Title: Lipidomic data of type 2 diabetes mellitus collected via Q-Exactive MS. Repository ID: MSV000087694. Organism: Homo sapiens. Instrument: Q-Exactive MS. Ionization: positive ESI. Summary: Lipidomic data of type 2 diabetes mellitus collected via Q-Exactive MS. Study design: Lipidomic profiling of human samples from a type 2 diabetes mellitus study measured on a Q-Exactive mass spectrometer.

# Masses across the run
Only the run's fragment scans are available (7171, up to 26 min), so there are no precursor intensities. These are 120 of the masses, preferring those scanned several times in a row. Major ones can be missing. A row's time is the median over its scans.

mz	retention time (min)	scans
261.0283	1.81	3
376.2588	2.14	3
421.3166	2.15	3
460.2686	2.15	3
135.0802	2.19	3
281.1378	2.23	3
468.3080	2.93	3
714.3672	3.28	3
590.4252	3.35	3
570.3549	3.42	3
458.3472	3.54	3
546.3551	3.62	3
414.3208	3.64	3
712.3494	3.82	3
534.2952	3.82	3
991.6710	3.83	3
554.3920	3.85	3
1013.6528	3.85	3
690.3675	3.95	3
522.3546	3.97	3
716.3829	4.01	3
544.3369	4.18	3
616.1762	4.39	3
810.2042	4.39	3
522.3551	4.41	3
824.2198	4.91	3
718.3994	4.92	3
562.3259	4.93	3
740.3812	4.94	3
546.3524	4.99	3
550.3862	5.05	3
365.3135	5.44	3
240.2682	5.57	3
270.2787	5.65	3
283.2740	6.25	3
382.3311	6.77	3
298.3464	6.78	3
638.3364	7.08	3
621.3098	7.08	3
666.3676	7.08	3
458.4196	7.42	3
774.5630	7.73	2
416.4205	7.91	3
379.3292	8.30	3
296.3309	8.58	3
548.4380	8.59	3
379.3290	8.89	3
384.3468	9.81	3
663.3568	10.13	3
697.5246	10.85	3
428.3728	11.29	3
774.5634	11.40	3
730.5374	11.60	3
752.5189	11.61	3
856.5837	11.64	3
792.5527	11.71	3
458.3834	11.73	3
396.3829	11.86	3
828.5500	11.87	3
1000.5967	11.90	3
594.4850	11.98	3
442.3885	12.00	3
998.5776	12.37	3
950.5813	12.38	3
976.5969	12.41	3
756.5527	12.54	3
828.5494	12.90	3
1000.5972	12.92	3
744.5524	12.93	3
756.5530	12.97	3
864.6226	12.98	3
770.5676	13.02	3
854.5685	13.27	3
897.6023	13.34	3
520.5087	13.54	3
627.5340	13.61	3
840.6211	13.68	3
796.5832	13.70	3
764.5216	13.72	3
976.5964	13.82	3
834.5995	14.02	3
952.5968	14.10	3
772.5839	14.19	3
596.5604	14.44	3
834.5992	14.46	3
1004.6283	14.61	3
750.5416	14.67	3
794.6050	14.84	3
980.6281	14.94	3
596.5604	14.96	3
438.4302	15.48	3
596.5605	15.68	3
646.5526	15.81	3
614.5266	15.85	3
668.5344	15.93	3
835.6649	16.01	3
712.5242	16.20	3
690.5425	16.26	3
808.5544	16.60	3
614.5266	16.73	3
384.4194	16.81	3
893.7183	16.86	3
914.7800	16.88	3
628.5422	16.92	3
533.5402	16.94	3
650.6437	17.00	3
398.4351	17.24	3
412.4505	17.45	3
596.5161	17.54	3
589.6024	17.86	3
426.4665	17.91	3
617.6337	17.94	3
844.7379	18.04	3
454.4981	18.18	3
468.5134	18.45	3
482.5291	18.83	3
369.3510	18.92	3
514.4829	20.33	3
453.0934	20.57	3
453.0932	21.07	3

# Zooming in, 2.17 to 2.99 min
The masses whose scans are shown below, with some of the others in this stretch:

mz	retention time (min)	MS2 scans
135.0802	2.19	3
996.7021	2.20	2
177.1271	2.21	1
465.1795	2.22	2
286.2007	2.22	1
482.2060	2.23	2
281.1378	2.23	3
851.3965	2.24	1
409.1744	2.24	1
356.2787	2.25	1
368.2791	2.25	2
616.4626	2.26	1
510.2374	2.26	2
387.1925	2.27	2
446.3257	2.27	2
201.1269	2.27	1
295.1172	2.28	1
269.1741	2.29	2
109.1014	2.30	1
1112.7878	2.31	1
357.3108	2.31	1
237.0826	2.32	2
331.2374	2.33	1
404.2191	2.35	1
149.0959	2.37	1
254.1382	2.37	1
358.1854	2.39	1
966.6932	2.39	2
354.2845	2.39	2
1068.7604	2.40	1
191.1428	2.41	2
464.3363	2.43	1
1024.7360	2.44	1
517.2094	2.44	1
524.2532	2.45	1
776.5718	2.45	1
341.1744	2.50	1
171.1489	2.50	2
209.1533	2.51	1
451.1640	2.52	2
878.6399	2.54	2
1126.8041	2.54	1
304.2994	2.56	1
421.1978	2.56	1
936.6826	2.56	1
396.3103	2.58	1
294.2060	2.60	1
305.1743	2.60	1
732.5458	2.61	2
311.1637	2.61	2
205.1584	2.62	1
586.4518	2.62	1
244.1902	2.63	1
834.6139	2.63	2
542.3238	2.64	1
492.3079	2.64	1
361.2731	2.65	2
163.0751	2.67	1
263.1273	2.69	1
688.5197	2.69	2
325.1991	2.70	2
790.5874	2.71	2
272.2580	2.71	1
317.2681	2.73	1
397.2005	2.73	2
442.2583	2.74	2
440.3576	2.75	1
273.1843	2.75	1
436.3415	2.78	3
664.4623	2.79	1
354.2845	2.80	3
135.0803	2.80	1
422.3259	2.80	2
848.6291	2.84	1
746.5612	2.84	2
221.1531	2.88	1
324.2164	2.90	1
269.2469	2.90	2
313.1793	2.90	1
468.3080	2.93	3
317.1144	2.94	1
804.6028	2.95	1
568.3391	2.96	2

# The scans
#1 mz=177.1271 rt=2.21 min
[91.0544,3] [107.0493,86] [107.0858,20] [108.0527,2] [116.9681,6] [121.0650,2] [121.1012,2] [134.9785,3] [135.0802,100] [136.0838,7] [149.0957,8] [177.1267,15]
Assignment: C12H17O+; most likely C12H16O as [M+H]+. No structure assigned. (p = 0.72).
Fragment ions: 107.0493 C7H7O+ | 107.0858 C8H11+ | 135.0802 C9H11O+ | 149.0957 C10H13O+ | 177.1267 C12H17O+ (precursor)

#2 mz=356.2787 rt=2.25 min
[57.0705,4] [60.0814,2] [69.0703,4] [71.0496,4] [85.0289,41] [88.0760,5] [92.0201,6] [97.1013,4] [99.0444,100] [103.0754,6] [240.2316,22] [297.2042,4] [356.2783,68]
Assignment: Ion formula C20H38NO4+; adduct and structure open. (p = 1.00). Likely class: Fatty Acyls.
Fragment ions: 85.0289 C4H5O2+ | 88.0760 C4H10NO+ | 97.1013 C7H13+ | 99.0444 C5H7O2+ | 103.0754 C5H11O2+ | 356.2783 C20H38NO4+ (precursor)

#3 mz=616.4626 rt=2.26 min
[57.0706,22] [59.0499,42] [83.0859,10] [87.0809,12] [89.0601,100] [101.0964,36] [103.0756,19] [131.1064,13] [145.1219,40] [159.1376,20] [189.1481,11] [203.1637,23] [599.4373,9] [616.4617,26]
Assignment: C30H66NO11+; most likely C30H62O11 as [M+NH4]+. No structure assigned. (p = 0.94). Likely class: Organooxygen compounds.
Fragment ions: 57.0706 C4H9+ | 59.0499 C3H7O+ | 83.0859 C6H11+ | 87.0809 C5H11O+ | 89.0601 C4H9O2+ | 101.0964 C6H13O+ | 103.0756 C5H11O2+ | 131.1064 C7H15O2+ | 145.1219 C8H17O2+ | 159.1376 C9H19O2+ | 189.1481 C10H21O3+ | 203.1637 C11H23O3+ | 599.4373 C30H63O11+ | 616.4617 C30H66NO11+ (precursor)

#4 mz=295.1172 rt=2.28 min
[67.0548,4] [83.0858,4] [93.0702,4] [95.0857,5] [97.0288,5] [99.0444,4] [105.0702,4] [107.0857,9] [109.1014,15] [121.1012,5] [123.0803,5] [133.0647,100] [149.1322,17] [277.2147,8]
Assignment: Ion formula C15H19O6+; adduct and structure open. (p = 1.00).
Fragment ions: 67.0548 C5H7+ | 83.0858 C6H11+ | 93.0702 C7H9+ | 95.0857 C7H11+ | 97.0288 C5H5O2+ | 99.0444 C5H7O2+ | 105.0702 C8H9+ | 107.0857 C8H11+ | 109.1014 C8H13+ | 121.1012 C9H13+ | 123.0803 C8H11O+ | 133.0647 C9H9O+ | 149.1322 C11H17+

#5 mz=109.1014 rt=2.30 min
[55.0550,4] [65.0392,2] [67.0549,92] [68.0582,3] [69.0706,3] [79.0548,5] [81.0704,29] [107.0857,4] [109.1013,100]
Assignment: Ion formula C8H13+; adduct and structure open. (p = 1.00).
Fragment ions: 55.0550 C4H7+ | 67.0549 C5H7+ | 79.0548 C6H7+ | 81.0704 C6H9+ | 109.1013 C8H13+ (precursor)

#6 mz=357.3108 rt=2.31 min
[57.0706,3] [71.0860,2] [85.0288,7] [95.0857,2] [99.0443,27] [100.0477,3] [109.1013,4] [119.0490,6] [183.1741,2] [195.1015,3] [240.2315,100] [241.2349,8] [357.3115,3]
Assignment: Ion formula C20H41N2O3+; adduct and structure open.

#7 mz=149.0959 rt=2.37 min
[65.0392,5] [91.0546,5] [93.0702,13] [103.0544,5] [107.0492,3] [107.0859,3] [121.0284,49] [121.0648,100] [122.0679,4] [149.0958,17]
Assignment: Ion formula C10H13O+; adduct and structure open. (p = 1.00).
Fragment ions: 65.0392 C5H5+ | 91.0546 C7H7+ | 93.0702 C7H9+ | 103.0544 C8H7+ | 121.0648 C8H9O+ | 149.0958 C10H13O+ (precursor)

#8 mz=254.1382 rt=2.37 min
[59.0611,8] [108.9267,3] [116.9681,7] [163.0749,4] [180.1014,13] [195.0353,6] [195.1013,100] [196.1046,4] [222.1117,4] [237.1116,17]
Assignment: Ion formula C13H20NO4+; adduct and structure open. (p = 0.99).
Fragment ions: 180.1014 C10H14NO2+ | 195.1013 C11H15O3+

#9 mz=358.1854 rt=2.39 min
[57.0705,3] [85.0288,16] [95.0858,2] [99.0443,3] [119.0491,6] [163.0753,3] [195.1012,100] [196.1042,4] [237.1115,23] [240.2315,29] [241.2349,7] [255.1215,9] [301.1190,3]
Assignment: Ion formula C17H28NO7+; adduct and structure open. (p = 0.97).
Fragment ions: 85.0288 C4H5O2+ | 119.0491 C8H7O+ | 195.1012 C11H15O3+

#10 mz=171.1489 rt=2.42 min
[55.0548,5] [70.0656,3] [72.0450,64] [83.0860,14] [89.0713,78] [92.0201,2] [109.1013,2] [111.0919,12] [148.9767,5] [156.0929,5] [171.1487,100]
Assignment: C9H19N2O+; most likely C9H18N2O as [M+H]+. No structure assigned. (p = 0.91).
Chance of each structure for C9H18N2O [M+H]+: 3-Cyclohexyl-1,1-dimethylurea, CN(C)C(=O)NC1CCCCC1 (0.28) | something else (0.72)
Fragment ions: 55.0548 C4H7+ | 70.0656 C4H8N+ | 72.0450 C3H6NO+ | 83.0860 C6H11+ | 89.0713 C3H9N2O+ | 111.0919 C6H11N2+ | 171.1487 C9H19N2O+ (precursor)

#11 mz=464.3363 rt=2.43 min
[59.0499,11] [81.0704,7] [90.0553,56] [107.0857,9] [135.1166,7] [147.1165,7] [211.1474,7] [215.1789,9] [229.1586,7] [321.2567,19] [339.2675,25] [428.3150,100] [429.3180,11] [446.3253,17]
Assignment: C27H45NO5, seen as [M+H]+. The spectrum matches Ala-DCA, CC(NC(=O)CCC(C)C1CCC2C3CCC4CC(O)CCC4(C)C3CC(O)C12C)C(=O)O (MSI level 2). The isomer Ala-HDCA (CC(NC(=O)CCC(C)C1CCC2C3CC(O)C4CC(O)CCC4(C)C3CCC12C)C(=O)O) fits about as well.
Fragment ions: 81.0704 C6H9+ | 90.0553 C3H8NO2+ | 107.0857 C8H11+ | 135.1166 C10H15+ | 147.1165 C11H15+ | 229.1586 C16H21O+

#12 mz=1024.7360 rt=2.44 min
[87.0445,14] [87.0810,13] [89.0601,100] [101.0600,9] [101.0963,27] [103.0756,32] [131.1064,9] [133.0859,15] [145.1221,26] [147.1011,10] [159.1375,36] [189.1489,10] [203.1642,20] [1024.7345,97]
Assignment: Fragments with one fitting formula: 133.0859 C6H13O3+, 131.1064 C7H15O2+, 103.0756 C5H11O2+, 101.0963 C6H13O+, 101.0600 C5H9O2+, 89.0601 C4H9O2+, 87.0810 C5H11O+, 87.0445 C4H7O2+. Commonly read as 89.0601 (polyethylene glycol unit), though other structures fit.

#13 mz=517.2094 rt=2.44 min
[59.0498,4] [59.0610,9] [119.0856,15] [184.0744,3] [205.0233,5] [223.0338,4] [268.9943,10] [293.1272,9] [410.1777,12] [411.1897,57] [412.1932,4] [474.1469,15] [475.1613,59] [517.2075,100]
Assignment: Fragments with one fitting formula: 119.0856 C9H11+.

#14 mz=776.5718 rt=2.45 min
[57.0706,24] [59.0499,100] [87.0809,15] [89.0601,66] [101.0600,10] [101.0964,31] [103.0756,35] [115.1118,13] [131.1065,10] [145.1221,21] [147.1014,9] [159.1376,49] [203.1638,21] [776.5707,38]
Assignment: C38H82NO14+; most likely C38H78O14 as [M+NH4]+. No structure assigned. (p = 0.79).
Fragment ions: 57.0706 C4H9+ | 59.0499 C3H7O+ | 87.0809 C5H11O+ | 89.0601 C4H9O2+ | 101.0600 C5H9O2+ | 101.0964 C6H13O+ | 103.0756 C5H11O2+ | 115.1118 C7H15O+ | 131.1065 C7H15O2+ | 145.1221 C8H17O2+ | 147.1014 C7H15O3+ | 159.1376 C9H19O2+ | 203.1638 C11H23O3+ | 776.5707 C38H82NO14+ (precursor)

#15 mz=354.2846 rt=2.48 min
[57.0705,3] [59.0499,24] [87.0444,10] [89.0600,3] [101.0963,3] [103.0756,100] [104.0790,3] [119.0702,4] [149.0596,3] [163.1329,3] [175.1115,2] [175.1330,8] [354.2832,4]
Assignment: C17H40NO6+; most likely C17H36O6 as [M+NH4]+. No structure assigned. (p = 0.95). Likely class: Organooxygen compounds.
Chance of each structure for C17H36O6 [M+NH4]+: CCCCOCCOCCOCOCCOCCOCCCC (0.42) | something else (0.58)
Fragment ions: 59.0499 C3H7O+ | 87.0444 C4H7O2+ | 103.0756 C5H11O2+ | 175.1330 C9H19O3+ | 354.2832 C17H40NO6+ (precursor)

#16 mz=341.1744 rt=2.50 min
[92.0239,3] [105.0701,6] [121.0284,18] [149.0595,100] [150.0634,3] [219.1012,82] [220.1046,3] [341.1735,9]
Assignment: C21H25O4+; most likely C21H24O4 as [M+H]+. No structure assigned. (p = 0.98).
Chance of each structure for C21H24O4 [M+H]+: 1,5-bis(4-ethoxyphenyl)pentane-1,5-dione, CCOc1ccc(C(=O)CCCC(=O)c2ccc(OCC)cc2)cc1 (0.22) | CCOc1ccc(C(=O)CC(C)C(=O)c2ccc(OCC)cc2)cc1 (in silico) (0.03) | something else (0.75)
Fragment ions: 105.0701 C8H9+ | 121.0284 C7H5O2+ | 149.0595 C9H9O2+ | 219.1012 C13H15O3+ | 341.1735 C21H25O4+ (precursor)

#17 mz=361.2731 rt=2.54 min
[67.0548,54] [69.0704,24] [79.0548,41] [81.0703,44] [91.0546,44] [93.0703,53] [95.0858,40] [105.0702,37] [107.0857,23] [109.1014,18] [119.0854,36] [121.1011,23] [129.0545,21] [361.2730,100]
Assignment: Ion formula C23H37O3+; adduct and structure open. May be an in-source fragment. (p = 1.00).
Fragment ions: 67.0548 C5H7+ | 69.0704 C5H9+ | 79.0548 C6H7+ | 81.0703 C6H9+ | 91.0546 C7H7+ | 93.0703 C7H9+ | 95.0858 C7H11+ | 105.0702 C8H9+ | 107.0857 C8H11+ | 109.1014 C8H13+ | 119.0854 C9H11+ | 121.1011 C9H13+ | 129.0545 C6H9O3+ | 361.2730 C23H37O3+ (precursor)

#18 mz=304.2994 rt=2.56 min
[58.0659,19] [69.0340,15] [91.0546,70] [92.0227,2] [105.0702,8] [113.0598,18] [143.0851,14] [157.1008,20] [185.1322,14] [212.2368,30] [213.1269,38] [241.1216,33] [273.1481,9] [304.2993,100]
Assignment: Ion formula C21H38N+; adduct and structure open.

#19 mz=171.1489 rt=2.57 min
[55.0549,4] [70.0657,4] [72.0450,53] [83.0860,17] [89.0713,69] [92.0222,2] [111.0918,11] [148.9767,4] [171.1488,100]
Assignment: C9H19N2O+; most likely C9H18N2O as [M+H]+. No structure assigned. (p = 0.92).
Chance of each structure for C9H18N2O [M+H]+: 3-Cyclohexyl-1,1-dimethylurea, CN(C)C(=O)NC1CCCCC1 (0.28) | something else (0.72)
Fragment ions: 55.0549 C4H7+ | 70.0657 C4H8N+ | 72.0450 C3H6NO+ | 83.0860 C6H11+ | 89.0713 C3H9N2O+ | 111.0918 C6H11N2+ | 171.1488 C9H19N2O+ (precursor)

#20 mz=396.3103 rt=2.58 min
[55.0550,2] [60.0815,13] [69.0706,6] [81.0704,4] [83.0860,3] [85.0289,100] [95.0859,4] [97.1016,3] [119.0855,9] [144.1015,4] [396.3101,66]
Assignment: CAR 16:2, C23H41NO4, [M+H]+; acylcarnitine by its class-specific fragments. The chain is known only by its carbons and double bonds.
Fragment ions: 60.0815 C3H10N+ | 69.0706 C5H9+ | 81.0704 C6H9+ | 85.0289 C4H5O2+ | 119.0855 C9H11+ | 144.1015 C7H14NO2+ | 396.3101 C23H42NO4+ (precursor)

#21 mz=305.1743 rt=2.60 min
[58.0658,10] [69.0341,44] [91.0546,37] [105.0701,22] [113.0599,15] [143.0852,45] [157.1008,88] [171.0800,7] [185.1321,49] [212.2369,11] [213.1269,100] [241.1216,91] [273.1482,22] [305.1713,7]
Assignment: Ion formula C18H25O4+; adduct and structure open. (p = 0.99).
Fragment ions: 69.0341 C4H5O+ | 91.0546 C7H7+ | 105.0701 C8H9+ | 113.0599 C6H9O2+ | 143.0852 C11H11+ | 157.1008 C12H13+ | 171.0800 C12H11O+ | 185.1321 C14H17+ | 213.1269 C15H17O+ | 273.1482 C17H21O3+

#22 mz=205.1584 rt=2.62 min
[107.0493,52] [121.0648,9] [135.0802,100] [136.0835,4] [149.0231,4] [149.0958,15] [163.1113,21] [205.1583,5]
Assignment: Ion formula C14H21O+; adduct and structure open. (p = 1.00).
Fragment ions: 107.0493 C7H7O+ | 121.0648 C8H9O+ | 135.0802 C9H11O+ | 149.0958 C10H13O+ | 163.1113 C11H15O+ | 205.1583 C14H21O+ (precursor)

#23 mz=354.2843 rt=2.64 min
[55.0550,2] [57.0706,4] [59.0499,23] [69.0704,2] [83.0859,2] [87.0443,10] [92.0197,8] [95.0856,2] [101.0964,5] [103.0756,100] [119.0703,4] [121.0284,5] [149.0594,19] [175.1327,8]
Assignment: C17H40NO6+; most likely C17H36O6 as [M+NH4]+. No structure assigned. (p = 0.91).
Chance of each structure for C17H36O6 [M+NH4]+: CCCCOCCOCCOCOCCOCCOCCCC (0.41) | something else (0.59)
Fragment ions: 59.0499 C3H7O+ | 87.0443 C4H7O2+ | 101.0964 C6H13O+ | 103.0756 C5H11O2+ | 175.1327 C9H19O3+

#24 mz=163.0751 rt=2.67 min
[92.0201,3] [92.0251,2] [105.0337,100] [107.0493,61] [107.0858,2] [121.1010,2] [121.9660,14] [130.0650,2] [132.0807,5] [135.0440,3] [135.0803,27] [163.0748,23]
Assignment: Ion formula C10H11O2+; adduct and structure open. (p = 1.00).
Fragment ions: 105.0337 C7H5O+ | 107.0493 C7H7O+ | 135.0803 C9H11O+ | 163.0748 C10H11O2+ (precursor)

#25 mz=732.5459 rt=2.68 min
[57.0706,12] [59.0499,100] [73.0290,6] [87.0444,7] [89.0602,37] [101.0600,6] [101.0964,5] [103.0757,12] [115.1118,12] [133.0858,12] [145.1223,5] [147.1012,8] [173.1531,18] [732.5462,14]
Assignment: C36H78NO13+; most likely C36H74O13 as [M+NH4]+. No structure assigned. (p = 0.92).
Fragment ions: 57.0706 C4H9+ | 59.0499 C3H7O+ | 73.0290 C3H5O2+ | 87.0444 C4H7O2+ | 89.0602 C4H9O2+ | 101.0600 C5H9O2+ | 101.0964 C6H13O+ | 103.0757 C5H11O2+ | 115.1118 C7H15O+ | 133.0858 C6H13O3+ | 145.1223 C8H17O2+ | 147.1012 C7H15O3+ | 173.1531 C10H21O2+ | 732.5462 C36H78NO13+ (precursor)

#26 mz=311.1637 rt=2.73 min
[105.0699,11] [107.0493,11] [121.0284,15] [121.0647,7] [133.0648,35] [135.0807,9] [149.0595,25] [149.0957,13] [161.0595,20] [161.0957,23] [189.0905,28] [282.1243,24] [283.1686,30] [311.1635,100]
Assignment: Ion formula C20H23O3+; adduct and structure open. (p = 0.98).
Fragment ions: 105.0699 C8H9+ | 107.0493 C7H7O+ | 121.0284 C7H5O2+ | 121.0647 C8H9O+ | 133.0648 C9H9O+ | 135.0807 C9H11O+ | 149.0595 C9H9O2+ | 149.0957 C10H13O+ | 161.0595 C10H9O2+ | 161.0957 C11H13O+ | 189.0905 C12H13O2+ | 311.1635 C20H23O3+ (precursor)

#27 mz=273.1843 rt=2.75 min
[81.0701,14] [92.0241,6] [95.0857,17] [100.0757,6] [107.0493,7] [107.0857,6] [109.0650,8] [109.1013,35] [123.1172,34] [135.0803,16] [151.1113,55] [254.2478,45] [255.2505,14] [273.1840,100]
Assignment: Ion formula C18H25O2+; adduct and structure open. (p = 0.94).
Fragment ions: 81.0701 C6H9+ | 95.0857 C7H11+ | 107.0493 C7H7O+ | 107.0857 C8H11+ | 109.0650 C7H9O+ | 109.1013 C8H13+ | 123.1172 C9H15+ | 135.0803 C9H11O+ | 151.1113 C10H15O+ | 273.1840 C18H25O2+ (precursor)

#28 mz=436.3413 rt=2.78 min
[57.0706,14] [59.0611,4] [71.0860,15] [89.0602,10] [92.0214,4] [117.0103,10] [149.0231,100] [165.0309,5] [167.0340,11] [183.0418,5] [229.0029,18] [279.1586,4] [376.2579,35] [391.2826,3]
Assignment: C26H46NO4+; most likely C26H42O4 as [M+NH4]+. No structure assigned. (p = 0.91). Likely class: Benzene and substituted derivatives.
Fragment ions: 57.0706 C4H9+ | 71.0860 C5H11+ | 149.0231 C8H5O3+ | 167.0340 C8H7O4+

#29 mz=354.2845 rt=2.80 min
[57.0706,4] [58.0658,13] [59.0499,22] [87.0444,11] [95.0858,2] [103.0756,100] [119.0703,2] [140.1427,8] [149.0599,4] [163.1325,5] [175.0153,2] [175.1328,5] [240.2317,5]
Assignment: C17H40NO6+; most likely C17H36O6 as [M+NH4]+. No structure assigned. (p = 0.92).
Chance of each structure for C17H36O6 [M+NH4]+: CCCCOCCOCCOCOCCOCCOCCCC (0.41) | something else (0.59)
Fragment ions: 59.0499 C3H7O+ | 87.0444 C4H7O2+ | 103.0756 C5H11O2+ | 163.1325 C8H19O3+ | 175.1328 C9H19O3+

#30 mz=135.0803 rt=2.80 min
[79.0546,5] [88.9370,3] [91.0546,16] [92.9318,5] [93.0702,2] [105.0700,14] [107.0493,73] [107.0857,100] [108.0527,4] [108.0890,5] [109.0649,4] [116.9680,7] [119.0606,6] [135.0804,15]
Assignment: Ion formula C9H11O+; adduct and structure open. (p = 1.00).
Fragment ions: 79.0546 C6H7+ | 91.0546 C7H7+ | 105.0700 C8H9+ | 107.0493 C7H7O+ | 107.0857 C8H11+ | 109.0649 C7H9O+ | 135.0804 C9H11O+ (precursor)

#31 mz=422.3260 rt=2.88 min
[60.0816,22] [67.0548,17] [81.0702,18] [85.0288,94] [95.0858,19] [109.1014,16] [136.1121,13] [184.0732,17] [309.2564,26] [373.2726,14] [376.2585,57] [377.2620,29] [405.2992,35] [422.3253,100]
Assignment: Ion formula C25H44NO4+; adduct and structure open. (p = 0.99).
Fragment ions: 60.0816 C3H10N+ | 67.0548 C5H7+ | 81.0702 C6H9+ | 85.0288 C4H5O2+ | 95.0858 C7H11+ | 109.1014 C8H13+ | 136.1121 C9H14N+ | 422.3253 C25H44NO4+ (precursor)

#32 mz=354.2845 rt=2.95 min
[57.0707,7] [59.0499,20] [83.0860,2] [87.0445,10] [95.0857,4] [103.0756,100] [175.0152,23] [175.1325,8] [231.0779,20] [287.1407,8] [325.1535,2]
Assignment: C17H40NO6+; most likely C17H36O6 as [M+NH4]+. No structure assigned. (p = 0.91).
Chance of each structure for C17H36O6 [M+NH4]+: CCCCOCCOCCOCOCCOCCOCCCC (0.40) | something else (0.60)
Fragment ions: 57.0707 C4H9+ | 59.0499 C3H7O+ | 87.0445 C4H7O2+ | 95.0857 C7H11+ | 103.0756 C5H11O2+ | 175.1325 C9H19O3+

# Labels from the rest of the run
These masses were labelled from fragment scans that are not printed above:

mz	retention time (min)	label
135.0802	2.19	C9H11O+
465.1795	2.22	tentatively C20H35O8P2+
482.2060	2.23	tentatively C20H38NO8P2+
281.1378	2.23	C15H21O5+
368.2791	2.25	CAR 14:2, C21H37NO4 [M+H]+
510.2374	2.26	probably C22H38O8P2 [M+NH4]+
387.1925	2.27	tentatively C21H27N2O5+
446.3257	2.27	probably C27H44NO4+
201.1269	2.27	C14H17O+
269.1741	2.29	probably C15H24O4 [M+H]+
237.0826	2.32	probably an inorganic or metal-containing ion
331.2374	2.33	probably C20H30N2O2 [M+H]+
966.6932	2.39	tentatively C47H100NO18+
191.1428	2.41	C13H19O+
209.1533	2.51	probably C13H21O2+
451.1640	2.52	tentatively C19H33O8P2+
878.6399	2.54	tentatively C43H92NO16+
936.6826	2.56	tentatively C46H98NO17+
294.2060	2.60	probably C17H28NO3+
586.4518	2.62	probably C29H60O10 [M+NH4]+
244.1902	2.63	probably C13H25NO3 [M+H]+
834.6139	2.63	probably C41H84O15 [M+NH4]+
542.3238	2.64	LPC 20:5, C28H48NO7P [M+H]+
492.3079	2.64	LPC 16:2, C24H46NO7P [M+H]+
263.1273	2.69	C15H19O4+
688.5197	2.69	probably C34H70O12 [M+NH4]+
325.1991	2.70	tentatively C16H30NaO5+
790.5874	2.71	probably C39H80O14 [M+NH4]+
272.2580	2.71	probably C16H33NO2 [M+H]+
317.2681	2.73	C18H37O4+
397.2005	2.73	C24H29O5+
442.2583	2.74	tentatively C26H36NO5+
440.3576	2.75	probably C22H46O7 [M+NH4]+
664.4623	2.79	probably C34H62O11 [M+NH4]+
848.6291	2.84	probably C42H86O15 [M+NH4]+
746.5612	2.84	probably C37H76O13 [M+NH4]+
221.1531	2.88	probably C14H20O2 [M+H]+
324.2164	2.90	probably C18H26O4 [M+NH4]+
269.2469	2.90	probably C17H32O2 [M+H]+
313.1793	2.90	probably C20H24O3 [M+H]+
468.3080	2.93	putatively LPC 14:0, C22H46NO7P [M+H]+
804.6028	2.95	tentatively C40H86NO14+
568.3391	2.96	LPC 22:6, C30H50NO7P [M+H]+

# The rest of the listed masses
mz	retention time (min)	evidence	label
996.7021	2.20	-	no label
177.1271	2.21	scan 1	probably C12H16O [M+H]+
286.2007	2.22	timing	probably [M+NH4]+ of the molecule that gives 269.1741 (C15H24O4)
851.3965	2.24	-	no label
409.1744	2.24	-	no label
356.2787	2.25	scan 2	C20H38NO4+
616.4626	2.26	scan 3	probably C30H62O11 [M+NH4]+
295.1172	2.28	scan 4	C15H19O6+
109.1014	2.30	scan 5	C8H13+
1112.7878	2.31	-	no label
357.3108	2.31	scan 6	probably C20H41N2O3+
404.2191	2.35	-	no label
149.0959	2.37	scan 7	C10H13O+
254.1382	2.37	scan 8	C13H20NO4+
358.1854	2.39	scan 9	C17H28NO7+
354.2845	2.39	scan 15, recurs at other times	probably C17H36O6 [M+NH4]+ (perhaps background, or a peak's tail)
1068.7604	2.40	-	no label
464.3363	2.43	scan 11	putatively Ala-DCA or an isomer, C27H45NO5 [M+H]+
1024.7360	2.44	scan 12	no label
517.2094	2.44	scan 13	no label
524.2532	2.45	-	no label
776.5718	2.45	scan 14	probably C38H78O14 [M+NH4]+
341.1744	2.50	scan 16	probably C21H24O4 [M+H]+
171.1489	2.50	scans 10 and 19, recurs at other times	probably C9H18N2O [M+H]+ (perhaps background, or a peak's tail)
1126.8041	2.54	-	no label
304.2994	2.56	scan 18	probably C21H38N+
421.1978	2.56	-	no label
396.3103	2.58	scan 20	CAR 16:2, C23H41NO4 [M+H]+
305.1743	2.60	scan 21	C18H25O4+
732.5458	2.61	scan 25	probably C36H74O13 [M+NH4]+
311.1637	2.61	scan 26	C20H23O3+
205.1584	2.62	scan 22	C14H21O+
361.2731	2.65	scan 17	C23H37O3+
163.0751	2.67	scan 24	C10H11O2+
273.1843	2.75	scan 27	C18H25O2+
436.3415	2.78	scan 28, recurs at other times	probably C26H42O4 [M+NH4]+ (perhaps background, or a peak's tail)
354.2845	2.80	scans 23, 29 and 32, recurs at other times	probably C17H36O6 [M+NH4]+ (perhaps background, or a peak's tail)
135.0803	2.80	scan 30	C9H11O+
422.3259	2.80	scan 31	C25H44NO4+
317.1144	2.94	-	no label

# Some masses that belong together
- At 2.29 min, 2 masses probably come from one molecule, C15H24O4: 269.1741 [M+H]+ and 286.2007 [M+NH4]+.